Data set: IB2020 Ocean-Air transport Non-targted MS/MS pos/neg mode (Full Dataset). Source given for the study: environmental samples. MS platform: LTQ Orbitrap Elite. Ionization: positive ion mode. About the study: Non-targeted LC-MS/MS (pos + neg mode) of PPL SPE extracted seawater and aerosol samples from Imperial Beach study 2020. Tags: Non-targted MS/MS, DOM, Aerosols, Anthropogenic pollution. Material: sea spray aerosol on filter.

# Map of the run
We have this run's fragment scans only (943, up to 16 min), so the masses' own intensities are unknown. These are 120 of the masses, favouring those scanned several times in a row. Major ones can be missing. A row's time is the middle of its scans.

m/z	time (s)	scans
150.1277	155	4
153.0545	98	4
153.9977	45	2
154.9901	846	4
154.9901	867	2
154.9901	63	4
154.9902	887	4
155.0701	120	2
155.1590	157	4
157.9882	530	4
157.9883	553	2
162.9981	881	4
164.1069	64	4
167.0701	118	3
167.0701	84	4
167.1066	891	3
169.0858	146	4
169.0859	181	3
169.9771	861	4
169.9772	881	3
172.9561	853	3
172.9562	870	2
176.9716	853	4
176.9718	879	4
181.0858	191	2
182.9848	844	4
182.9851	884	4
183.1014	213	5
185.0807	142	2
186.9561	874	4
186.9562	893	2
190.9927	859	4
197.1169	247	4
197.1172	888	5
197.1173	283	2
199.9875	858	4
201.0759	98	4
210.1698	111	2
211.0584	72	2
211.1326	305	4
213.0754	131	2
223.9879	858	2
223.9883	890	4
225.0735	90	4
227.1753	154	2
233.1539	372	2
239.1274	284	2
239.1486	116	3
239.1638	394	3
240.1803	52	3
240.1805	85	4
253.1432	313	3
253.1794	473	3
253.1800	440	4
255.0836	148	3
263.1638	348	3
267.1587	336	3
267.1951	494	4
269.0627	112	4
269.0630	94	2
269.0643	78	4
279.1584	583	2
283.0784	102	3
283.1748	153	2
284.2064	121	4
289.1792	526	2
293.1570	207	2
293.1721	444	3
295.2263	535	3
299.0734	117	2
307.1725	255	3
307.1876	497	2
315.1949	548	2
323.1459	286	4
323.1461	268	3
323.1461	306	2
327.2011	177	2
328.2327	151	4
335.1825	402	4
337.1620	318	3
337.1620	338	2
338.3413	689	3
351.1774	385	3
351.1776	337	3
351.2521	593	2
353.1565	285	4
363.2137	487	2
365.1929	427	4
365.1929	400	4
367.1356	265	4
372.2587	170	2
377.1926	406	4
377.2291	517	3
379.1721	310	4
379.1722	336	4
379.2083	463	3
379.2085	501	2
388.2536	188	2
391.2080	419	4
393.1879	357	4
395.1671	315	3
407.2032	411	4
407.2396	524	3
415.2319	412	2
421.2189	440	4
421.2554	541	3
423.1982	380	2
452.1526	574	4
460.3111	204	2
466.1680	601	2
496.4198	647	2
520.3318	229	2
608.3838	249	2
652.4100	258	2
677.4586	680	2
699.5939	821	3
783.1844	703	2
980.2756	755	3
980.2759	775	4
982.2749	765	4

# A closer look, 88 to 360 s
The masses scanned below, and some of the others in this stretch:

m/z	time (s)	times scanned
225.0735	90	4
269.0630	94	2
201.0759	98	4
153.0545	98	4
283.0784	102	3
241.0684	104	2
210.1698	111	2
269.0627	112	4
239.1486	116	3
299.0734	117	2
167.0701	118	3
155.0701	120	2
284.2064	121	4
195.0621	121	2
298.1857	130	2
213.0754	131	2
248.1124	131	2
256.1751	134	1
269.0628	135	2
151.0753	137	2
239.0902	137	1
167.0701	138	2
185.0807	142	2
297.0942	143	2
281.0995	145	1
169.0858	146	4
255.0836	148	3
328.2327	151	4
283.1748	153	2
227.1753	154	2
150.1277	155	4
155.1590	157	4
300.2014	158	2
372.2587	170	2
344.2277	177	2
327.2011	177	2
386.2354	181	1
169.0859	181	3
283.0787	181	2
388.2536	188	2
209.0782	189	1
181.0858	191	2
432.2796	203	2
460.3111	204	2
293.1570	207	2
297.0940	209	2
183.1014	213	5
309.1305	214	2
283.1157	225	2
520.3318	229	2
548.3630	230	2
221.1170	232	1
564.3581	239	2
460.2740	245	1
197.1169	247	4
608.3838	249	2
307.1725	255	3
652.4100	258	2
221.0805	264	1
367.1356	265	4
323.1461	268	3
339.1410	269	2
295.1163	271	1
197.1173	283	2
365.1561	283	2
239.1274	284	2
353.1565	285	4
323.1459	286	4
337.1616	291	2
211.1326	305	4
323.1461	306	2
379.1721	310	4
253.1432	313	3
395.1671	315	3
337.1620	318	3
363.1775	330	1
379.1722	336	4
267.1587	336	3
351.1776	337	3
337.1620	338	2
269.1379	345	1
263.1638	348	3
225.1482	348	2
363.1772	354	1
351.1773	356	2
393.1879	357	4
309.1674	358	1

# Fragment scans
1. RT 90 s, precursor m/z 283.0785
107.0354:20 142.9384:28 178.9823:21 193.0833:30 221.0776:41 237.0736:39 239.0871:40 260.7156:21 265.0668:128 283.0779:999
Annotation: Tentative composition C11H16NaO7+.

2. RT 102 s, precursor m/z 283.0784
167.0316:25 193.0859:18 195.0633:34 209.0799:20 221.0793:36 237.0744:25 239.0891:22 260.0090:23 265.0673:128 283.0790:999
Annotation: Tentative composition C11H16NaO7+. A better scan would help confirm this.
Assigned peaks:
- 167.0316: C6H8NaO4+
- 209.0799: C11H13O4+
- 239.0891: C10H16NaO5+ (loss of CO2)
- 265.0673: C11H14NaO6+ (loss of H2O)
- 283.0790: C11H16NaO7+ precursor

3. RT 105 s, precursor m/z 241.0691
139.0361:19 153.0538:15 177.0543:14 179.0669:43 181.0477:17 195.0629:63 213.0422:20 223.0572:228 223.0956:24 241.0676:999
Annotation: Neutral losses: H2O to 223.0572, CH2O2 to 195.0629. By mass alone: 153.0538 C8H9O3+. No confident formula. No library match.

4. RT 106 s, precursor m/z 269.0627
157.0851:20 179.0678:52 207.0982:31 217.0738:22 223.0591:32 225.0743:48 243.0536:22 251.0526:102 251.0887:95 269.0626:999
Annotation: Ion C10H14NaO7+, likely [M+Na]+ of C10H14O7; structure open.

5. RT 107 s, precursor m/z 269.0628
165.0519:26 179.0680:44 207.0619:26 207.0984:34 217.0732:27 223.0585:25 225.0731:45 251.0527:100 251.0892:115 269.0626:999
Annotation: Ion C10H14NaO7+, likely [M+Na]+ of C10H14O7; structure open.
Assigned peaks:
- 165.0519: C7H10NaO3+
- 179.0680: C8H12NaO3+ (loss of C2H2O4)
- 207.0619: C9H12NaO4+ (loss of CH2O3)
- 225.0731: C9H14NaO5+ (loss of CO2)
- 251.0527: C10H12NaO6+ (loss of H2O)
- 269.0626: C10H14NaO7+ precursor

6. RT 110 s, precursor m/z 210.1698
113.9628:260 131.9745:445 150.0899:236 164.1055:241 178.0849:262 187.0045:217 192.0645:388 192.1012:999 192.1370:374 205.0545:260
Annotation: Tentative composition C9H24NO4+. Another ion of the same compound would help confirm this.

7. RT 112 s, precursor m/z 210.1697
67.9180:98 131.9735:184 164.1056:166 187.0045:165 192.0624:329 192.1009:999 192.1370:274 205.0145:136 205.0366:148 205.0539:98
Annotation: Tentative composition C9H24NO4+. Another ion of the same compound would help confirm this.

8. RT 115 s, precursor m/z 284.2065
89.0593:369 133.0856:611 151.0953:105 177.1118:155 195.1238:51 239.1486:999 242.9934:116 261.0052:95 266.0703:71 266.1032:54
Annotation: Ion C12H30NO6+, likely [M+NH4]+ of C12H26O6; structure open. Class: Organooxygen compounds.
Structure candidates for C12H26O6 [M+NH4]+, most likely first:
- 3,6,9,12,15-Pentaoxaheptadecan-1-ol, CCOCCOCCOCCOCCOCCO, p=51%
- not listed, p=49%
Assigned peaks:
- 89.0593: C4H9O2+
- 133.0856: C6H13O3+
- 151.0953: C6H15O4+
- 239.1486: C10H23O6+ (loss of C2H7N)

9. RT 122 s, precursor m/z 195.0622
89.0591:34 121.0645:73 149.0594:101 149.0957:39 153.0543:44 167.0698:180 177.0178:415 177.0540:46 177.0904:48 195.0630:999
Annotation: Tentative composition C8H12NaO4+.

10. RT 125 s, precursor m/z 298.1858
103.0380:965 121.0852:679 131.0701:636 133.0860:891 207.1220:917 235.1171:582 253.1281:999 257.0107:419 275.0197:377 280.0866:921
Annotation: Ion C12H28NO7+, likely [M+NH4]+ of C12H24O7; structure open. A better scan would help confirm this.
Structure candidates for C12H24O7 [M+NH4]+, most likely first:
- CCOC(=O)COCCOCCOCCOCCO, p=21%
- not listed, p=79%
Assigned peaks:
- 103.0380: C4H7O3+
- 121.0852: C5H13O3+
- 131.0701: C6H11O3+
- 133.0860: C6H13O3+
- 207.1220: C9H19O5+ (loss of C3H9NO2)
- 235.1171: C10H19O6+
- 253.1281: C10H21O7+ (loss of C2H7N)

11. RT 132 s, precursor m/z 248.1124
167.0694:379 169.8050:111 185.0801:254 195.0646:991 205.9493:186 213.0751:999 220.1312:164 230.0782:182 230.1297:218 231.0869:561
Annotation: Ion C10H18NO6+, likely [M+NH4]+ of C10H14O6; structure open.
Assigned peaks:
- 167.0694: C9H11O3+
- 185.0801: C9H13O4+ (loss of CH5NO2)
- 195.0646: C10H11O4+ (loss of 2 H2O + NH3)
- 213.0751: C10H13O5+ (loss of H2O + NH3)
- 230.0782: C10H14O6+•

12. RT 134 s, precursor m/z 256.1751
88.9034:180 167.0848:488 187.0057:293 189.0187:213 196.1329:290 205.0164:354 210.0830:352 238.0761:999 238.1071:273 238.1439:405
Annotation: Ion formula C10H26NO6+; adduct and structure open. Another ion of the same compound would help confirm this.

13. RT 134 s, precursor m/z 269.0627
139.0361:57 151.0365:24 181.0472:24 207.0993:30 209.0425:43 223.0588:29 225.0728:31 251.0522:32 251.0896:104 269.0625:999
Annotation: Ion C10H14NaO7+, likely [M+Na]+ of C10H14O7; structure open.

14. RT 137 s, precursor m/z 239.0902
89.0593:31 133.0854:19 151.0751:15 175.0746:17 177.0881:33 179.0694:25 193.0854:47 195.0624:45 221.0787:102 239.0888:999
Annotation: Neutral losses: H2O to 221.0787, CH2O2 to 193.0854, C2H4O2 to 179.0694, CH2O2 + H2O to 175.0746. By mass alone: 151.0751 C9H11O2+, 133.0854 C6H13O3+, 89.0593 C4H9O2+. No confident formula. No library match.

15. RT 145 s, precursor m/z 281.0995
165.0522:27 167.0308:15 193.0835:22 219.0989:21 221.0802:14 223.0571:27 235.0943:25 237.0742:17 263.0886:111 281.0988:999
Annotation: Ion C12H18NaO6+, likely [M+Na]+ of C12H18O6; structure open.
Assigned peaks:
- 165.0522: C7H10NaO3+
- 167.0308: C6H8NaO4+
- 193.0835: C9H14NaO3+ (loss of C3H4O3)
- 219.0989: C11H16NaO3+ (loss of CH2O3)
- 221.0802: C12H13O4+
- 223.0571: C9H12NaO5+ (loss of C3H6O)
- 235.0943: C11H16NaO4+ (loss of CH2O2)
- 263.0886: C12H16NaO5+ (loss of H2O)
- 281.0988: C12H18NaO6+ precursor

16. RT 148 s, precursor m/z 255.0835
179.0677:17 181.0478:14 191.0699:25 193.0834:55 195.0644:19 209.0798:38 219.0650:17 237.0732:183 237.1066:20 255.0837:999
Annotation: Tentative composition C10H16NaO6+. Another ion of the same compound would help confirm this.
Assigned peaks:
- 179.0677: C8H12NaO3+ (loss of C2H4O3)
- 193.0834: C9H14NaO3+ (loss of CH2O3)
- 195.0644: C10H11O4+
- 237.0732: C10H14NaO5+ (loss of H2O)
- 255.0837: C10H16NaO6+ precursor

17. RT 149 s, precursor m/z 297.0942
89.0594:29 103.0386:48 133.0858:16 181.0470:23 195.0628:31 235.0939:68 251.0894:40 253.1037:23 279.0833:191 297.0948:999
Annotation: Ion C12H18NaO7+, likely [M+Na]+ of C12H18O7; structure open.
Assigned peaks:
- 89.0594: C4H9O2+
- 103.0386: C4H7O3+
- 133.0858: C6H13O3+
- 181.0470: C7H10NaO4+
- 195.0628: C8H12NaO4+
- 235.0939: C11H16NaO4+ (loss of CH2O3)
- 253.1037: C11H18NaO5+ (loss of CO2)
- 279.0833: C12H16NaO6+ (loss of H2O)
- 297.0948: C12H18NaO7+ precursor

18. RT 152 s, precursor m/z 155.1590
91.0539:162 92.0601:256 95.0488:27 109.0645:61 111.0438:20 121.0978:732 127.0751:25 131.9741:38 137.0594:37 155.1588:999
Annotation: No confident formula. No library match.

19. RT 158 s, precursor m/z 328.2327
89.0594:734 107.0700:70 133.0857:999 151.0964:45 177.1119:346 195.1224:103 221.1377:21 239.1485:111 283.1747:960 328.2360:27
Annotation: [M+NH4]+ of C14H30O7; best candidate, uncertain: CCOCCOCCOCCOCCOCCOCCO. Class: Organooxygen compounds.
Structure candidates for C14H30O7 [M+NH4]+, most likely first:
- CCOCCOCCOCCOCCOCCOCCO, p=63%
- not listed, p=37%
Assigned peaks:
- 89.0594: C4H9O2+
- 107.0700: C4H11O3+
- 133.0857: C6H13O3+
- 151.0964: C6H15O4+
- 177.1119: C8H17O4+
- 195.1224: C8H19O5+
- 239.1485: C10H23O6+ (loss of C4H11NO)
- 283.1747: C12H27O7+ (loss of C2H7N)

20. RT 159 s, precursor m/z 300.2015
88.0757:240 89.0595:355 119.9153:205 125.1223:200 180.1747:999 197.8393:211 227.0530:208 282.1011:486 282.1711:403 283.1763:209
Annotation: Tentative composition C12H30NO7+. A better scan would help confirm this.

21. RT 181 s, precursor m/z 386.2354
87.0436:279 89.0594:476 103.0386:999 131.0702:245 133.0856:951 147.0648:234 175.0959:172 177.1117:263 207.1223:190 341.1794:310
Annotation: Ranked ion formulas (unconfirmed): C20H36NO4S+, score 0.74. If right, neutral C20H35NO4S, [M+H]+. Assuming C20H36NO4S+: assigned product ions: 175.0959 C8H15O4+, 147.0648 C6H11O4+, 131.0702 C6H11O3+, 103.0386 C4H7O3+, 87.0436 C4H7O2+. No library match.

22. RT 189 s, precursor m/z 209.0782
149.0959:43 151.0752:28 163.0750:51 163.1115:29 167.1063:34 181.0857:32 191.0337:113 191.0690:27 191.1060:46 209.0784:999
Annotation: No confident formula. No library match.

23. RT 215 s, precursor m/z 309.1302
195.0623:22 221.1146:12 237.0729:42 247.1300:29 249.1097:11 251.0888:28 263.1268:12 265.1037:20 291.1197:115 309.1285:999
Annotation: Ion C14H22NaO6+, likely [M+Na]+ of C14H22O6; structure open.
Assigned peaks:
- 195.0623: C8H12NaO4+
- 221.1146: C11H18NaO3+ (loss of C3H4O3)
- 237.0729: C10H14NaO5+ (loss of C4H8O)
- 247.1300: C13H20NaO3+ (loss of CH2O3)
- 249.1097: C12H18NaO4+ (loss of C2H4O2)
- 251.0888: C11H16NaO5+ (loss of C3H6O)
- 265.1037: C12H18NaO5+ (loss of C2H4O)
- 291.1197: C14H20NaO5+ (loss of H2O)
- 309.1285: C14H22NaO6+ precursor

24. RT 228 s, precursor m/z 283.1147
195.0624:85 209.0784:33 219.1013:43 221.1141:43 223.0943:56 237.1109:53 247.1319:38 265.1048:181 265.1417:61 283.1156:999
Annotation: Tentative composition C12H20NaO6+.
Assigned peaks:
- 195.0624: C8H12NaO4+ (loss of C4H8O2)
- 209.0784: C9H14NaO4+ (loss of C3H6O2)
- 221.1141: C11H18NaO3+ (loss of CH2O3)
- 223.0943: C10H16NaO4+ (loss of C2H4O2)
- 265.1048: C12H18NaO5+ (loss of H2O)
- 283.1156: C12H20NaO6+ precursor

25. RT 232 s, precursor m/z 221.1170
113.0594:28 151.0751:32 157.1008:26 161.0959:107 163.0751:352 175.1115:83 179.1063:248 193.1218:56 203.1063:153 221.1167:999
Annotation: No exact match. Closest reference: Gamma-CEHC, Cc1c(O)cc2c(c1C)OC(C)(CCC(=O)O)CC2 ([M+H-H2O]+ 247.1329), shifted by -26.0157 (-C2H2). (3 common, 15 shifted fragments) Ion formula C13H17O3+. Treat the relationship as a lead only.
Assigned peaks:
- 113.0594: C6H9O2+
- 151.0751: C9H11O2+ (loss of C4H6O)
- 157.1008: C12H13+ (loss of CH2O2 + H2O)
- 161.0959: C11H13O+ (loss of C2H4O2)
- 163.0751: C10H11O2+ (loss of C3H6O)
- 175.1115: C12H15O+ (loss of CH2O2)
- 179.1063: C11H15O2+ (loss of C2H2O)
- 193.1218: C12H17O2+ (loss of CO)
- 203.1063: C13H15O2+ (loss of H2O)
- 221.1167: C13H17O3+ precursor

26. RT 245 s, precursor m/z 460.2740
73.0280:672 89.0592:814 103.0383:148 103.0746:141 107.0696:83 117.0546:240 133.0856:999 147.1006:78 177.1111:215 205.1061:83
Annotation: Ion C19H42NO11+, likely [M+NH4]+ of C19H38O11; structure open. Class: Carboxylic acids and derivatives.
Structure candidates for C19H38O11 [M+NH4]+, most likely first:
- O=COCCOCCOCCOCCOCCOCCOCCOCCOCCO (in silico), p=21%
- not listed, p=79%
Assigned peaks:
- 73.0280: C3H5O2+
- 89.0592: C4H9O2+
- 103.0383: C4H7O3+
- 103.0746: C5H11O2+
- 107.0696: C4H11O3+
- 117.0546: C5H9O3+
- 133.0856: C6H13O3+
- 147.1006: C7H15O3+
- 177.1111: C8H17O4+
- 205.1061: C9H17O5+

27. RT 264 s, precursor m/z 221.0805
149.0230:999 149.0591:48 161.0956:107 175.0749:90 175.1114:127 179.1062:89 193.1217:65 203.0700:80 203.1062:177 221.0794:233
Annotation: Ion formula C12H13O4+; adduct and structure open.
Assigned peaks:
- 149.0230: C8H5O3+ (loss of C4H8O)
- 149.0591: C9H9O2+ (loss of C3H4O2)
- 175.0749: C11H11O2+ (loss of CH2O2)
- 203.0700: C12H11O3+ (loss of H2O)
- 221.0794: C12H13O4+ precursor

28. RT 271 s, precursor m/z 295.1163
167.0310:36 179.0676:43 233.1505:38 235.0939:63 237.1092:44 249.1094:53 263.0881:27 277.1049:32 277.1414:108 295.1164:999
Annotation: Tentative composition C15H19O6+. Possibly formed in the source.

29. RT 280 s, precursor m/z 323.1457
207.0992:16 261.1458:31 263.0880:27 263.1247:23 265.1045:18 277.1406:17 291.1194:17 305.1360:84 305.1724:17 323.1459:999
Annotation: Ion C15H24NaO6+, likely [M+Na]+ of C15H24O6; structure open.
Assigned peaks:
- 207.0992: C10H16NaO3+
- 261.1458: C14H22NaO3+ (loss of CH2O3)
- 263.0880: C12H16NaO5+ (loss of C3H8O)
- 263.1247: C13H20NaO4+ (loss of C2H4O2)
- 265.1045: C12H18NaO5+ (loss of C3H6O)
- 277.1406: C14H22NaO4+ (loss of CH2O2)
- 291.1194: C14H20NaO5+ (loss of CH4O)
- 305.1360: C15H22NaO5+ (loss of H2O)
- 323.1459: C15H24NaO6+ precursor

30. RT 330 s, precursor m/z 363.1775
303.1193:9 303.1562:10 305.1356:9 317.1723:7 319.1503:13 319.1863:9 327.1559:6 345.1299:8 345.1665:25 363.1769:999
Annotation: Ion C18H28NaO6+, likely [M+Na]+ of C18H28O6; structure open.
Assigned peaks:
- 303.1193: C15H20NaO5+ (loss of C3H8O)
- 303.1562: C16H24NaO4+ (loss of C2H4O2)
- 305.1356: C15H22NaO5+ (loss of C3H6O)
- 317.1723: C17H26NaO4+ (loss of CH2O2)
- 319.1503: C16H24NaO5+ (loss of C2H4O)
- 319.1863: C17H28NaO4+ (loss of CO2)
- 345.1665: C18H26NaO5+ (loss of H2O)
- 363.1769: C18H28NaO6+ precursor

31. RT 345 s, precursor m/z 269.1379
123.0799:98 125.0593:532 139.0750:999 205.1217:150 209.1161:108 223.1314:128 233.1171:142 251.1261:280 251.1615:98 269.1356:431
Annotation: Ion formula C14H21O5+; adduct and structure open.
Assigned peaks:
- 123.0799: C8H11O+
- 125.0593: C7H9O2+
- 139.0750: C8H11O2+
- 205.1217: C13H17O2+ (loss of CH2O2 + H2O)
- 209.1161: C12H17O3+ (loss of C2H4O2)
- 223.1314: C13H19O3+ (loss of CH2O2)
- 233.1171: C14H17O3+ (loss of 2 H2O)
- 269.1356: C14H21O5+ precursor

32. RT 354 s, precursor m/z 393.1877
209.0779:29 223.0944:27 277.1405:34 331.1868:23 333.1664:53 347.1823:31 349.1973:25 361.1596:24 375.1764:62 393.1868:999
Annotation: Tentative composition C19H30NaO7+.
Assigned peaks:
- 209.0779: C9H14NaO4+
- 223.0944: C10H16NaO4+
- 277.1405: C14H22NaO4+
- 331.1868: C18H28NaO4+ (loss of CH2O3)
- 333.1664: C17H26NaO5+ (loss of C2H4O2)
- 347.1823: C18H28NaO5+ (loss of CH2O2)
- 349.1973: C18H30NaO5+ (loss of CO2)
- 375.1764: C19H28NaO6+ (loss of H2O)
- 393.1868: C19H30NaO7+ precursor

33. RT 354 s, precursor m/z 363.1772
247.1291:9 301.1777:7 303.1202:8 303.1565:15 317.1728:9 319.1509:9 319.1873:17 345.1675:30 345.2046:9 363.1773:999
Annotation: Ion C18H28NaO6+, likely [M+Na]+ of C18H28O6; structure open.
Assigned peaks:
- 247.1291: C13H20NaO3+
- 303.1202: C15H20NaO5+ (loss of C3H8O)
- 303.1565: C16H24NaO4+ (loss of C2H4O2)
- 319.1509: C16H24NaO5+ (loss of C2H4O)
- 319.1873: C17H28NaO4+ (loss of CO2)
- 363.1773: C18H28NaO6+ precursor

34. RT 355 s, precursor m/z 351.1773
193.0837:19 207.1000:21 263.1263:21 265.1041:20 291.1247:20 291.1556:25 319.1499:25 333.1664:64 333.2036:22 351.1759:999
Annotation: Tentative composition C17H28NaO6+. A better scan would help confirm this.
Assigned peaks:
- 193.0837: C9H14NaO3+
- 207.1000: C12H15O3+
- 263.1263: C15H19O4+
- 265.1041: C12H18NaO5+ (loss of C5H10O)
- 291.1556: C15H24NaO4+ (loss of C2H4O2)
- 319.1499: C16H24NaO5+ (loss of CH4O)
- 333.1664: C17H26NaO5+ (loss of H2O)
- 351.1759: C17H28NaO6+ precursor

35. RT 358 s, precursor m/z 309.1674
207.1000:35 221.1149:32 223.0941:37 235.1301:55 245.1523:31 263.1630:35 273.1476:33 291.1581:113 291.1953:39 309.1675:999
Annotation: Tentative composition C15H26NaO5+. A better scan would help confirm this.
Assigned peaks:
- 207.1000: C12H15O3+
- 221.1149: C11H18NaO3+ (loss of C4H8O2)
- 223.0941: C10H16NaO4+ (loss of C5H10O)
- 235.1301: C12H20NaO3+ (loss of C3H6O2)
- 309.1675: C15H26NaO5+ precursor

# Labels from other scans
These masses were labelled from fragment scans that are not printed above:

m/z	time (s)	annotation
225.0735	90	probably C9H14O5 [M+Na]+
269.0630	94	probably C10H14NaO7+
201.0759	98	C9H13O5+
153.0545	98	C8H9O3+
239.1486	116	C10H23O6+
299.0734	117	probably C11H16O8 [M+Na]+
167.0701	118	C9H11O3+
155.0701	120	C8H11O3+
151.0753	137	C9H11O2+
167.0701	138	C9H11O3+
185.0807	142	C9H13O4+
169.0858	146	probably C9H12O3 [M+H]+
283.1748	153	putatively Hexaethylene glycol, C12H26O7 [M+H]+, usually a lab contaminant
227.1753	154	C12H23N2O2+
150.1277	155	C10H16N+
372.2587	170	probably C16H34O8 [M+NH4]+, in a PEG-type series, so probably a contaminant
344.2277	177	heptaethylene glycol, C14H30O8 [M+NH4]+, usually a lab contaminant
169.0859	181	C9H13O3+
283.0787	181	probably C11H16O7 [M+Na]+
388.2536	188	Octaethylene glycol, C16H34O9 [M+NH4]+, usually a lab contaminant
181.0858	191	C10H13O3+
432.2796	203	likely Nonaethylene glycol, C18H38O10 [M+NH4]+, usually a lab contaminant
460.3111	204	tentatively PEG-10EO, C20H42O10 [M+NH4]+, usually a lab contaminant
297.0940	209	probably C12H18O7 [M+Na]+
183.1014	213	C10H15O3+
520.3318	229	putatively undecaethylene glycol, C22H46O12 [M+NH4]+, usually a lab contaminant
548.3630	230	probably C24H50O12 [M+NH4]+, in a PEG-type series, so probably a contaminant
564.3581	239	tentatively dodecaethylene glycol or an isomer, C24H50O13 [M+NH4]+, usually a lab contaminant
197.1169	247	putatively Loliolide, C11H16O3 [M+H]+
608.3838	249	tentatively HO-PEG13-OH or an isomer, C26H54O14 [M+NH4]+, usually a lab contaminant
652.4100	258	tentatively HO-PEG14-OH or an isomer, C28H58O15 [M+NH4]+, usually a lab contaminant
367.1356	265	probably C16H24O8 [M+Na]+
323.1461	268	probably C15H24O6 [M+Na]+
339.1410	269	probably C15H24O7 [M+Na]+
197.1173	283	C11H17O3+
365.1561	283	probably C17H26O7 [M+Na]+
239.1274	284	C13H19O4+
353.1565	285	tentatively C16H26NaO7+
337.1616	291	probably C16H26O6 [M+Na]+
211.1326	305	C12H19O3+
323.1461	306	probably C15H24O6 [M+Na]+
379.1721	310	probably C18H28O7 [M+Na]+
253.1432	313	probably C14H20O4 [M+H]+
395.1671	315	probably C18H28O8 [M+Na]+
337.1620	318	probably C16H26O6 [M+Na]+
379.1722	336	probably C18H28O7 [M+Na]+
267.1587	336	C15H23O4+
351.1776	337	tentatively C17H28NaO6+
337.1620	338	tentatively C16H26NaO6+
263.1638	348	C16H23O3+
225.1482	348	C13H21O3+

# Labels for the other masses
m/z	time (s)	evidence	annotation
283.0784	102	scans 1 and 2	tentatively C11H16NaO7+
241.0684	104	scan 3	unlabelled
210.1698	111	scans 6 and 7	tentatively C9H24NO4+
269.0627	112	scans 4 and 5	probably C10H14O7 [M+Na]+
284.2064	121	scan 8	probably C12H26O6 [M+NH4]+, in a PEG-type series, so probably a contaminant
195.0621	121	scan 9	tentatively C8H12NaO4+
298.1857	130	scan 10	probably C12H24O7 [M+NH4]+
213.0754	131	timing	probably [M+H-H2O]+ of the molecule that gives 248.1124 (C10H14O6)
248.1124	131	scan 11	probably C10H14O6 [M+NH4]+
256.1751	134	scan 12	probably C10H26NO6+, in a PEG-type series, so probably a contaminant
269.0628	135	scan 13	probably C10H14O7 [M+Na]+
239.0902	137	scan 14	unlabelled
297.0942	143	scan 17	probably C12H18O7 [M+Na]+
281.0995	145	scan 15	probably C12H18O6 [M+Na]+
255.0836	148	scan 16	tentatively C10H16NaO6+
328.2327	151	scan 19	tentatively CCOCCOCCOCCOCCOCCOCCO, C14H30O7 [M+NH4]+, usually a lab contaminant
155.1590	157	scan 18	unlabelled
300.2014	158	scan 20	tentatively C12H30NO7+, in a PEG-type series, so probably a contaminant
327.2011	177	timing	probably [M+H]+ of the molecule that gives 344.2277 (heptaethylene glycol), usually a lab contaminant
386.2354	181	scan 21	unlabelled
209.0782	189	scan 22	unlabelled
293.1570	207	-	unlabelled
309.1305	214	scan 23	probably C14H22O6 [M+Na]+
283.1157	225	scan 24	tentatively C12H20NaO6+
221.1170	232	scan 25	C13H17O3+
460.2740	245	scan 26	probably C19H38O11 [M+NH4]+
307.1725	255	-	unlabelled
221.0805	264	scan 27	C12H13O4+
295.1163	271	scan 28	tentatively C15H19O6+
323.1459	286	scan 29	probably C15H24O6 [M+Na]+
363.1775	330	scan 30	probably C18H28O6 [M+Na]+
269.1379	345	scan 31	C14H21O5+
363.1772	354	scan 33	probably C18H28O6 [M+Na]+
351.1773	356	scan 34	tentatively C17H28NaO6+
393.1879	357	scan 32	tentatively C19H30NaO7+
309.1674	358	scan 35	tentatively C15H26NaO5+

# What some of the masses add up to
- At 131 s, 2 masses probably come from one molecule, C10H14O6: 248.1124 [M+NH4]+ and 213.0754 [M+H-H2O]+.
- At 177 s, 2 masses probably come from one molecule, heptaethylene glycol (C14H30O8), usually a lab contaminant: 344.2277 [M+NH4]+ and 327.2011 [M+H]+.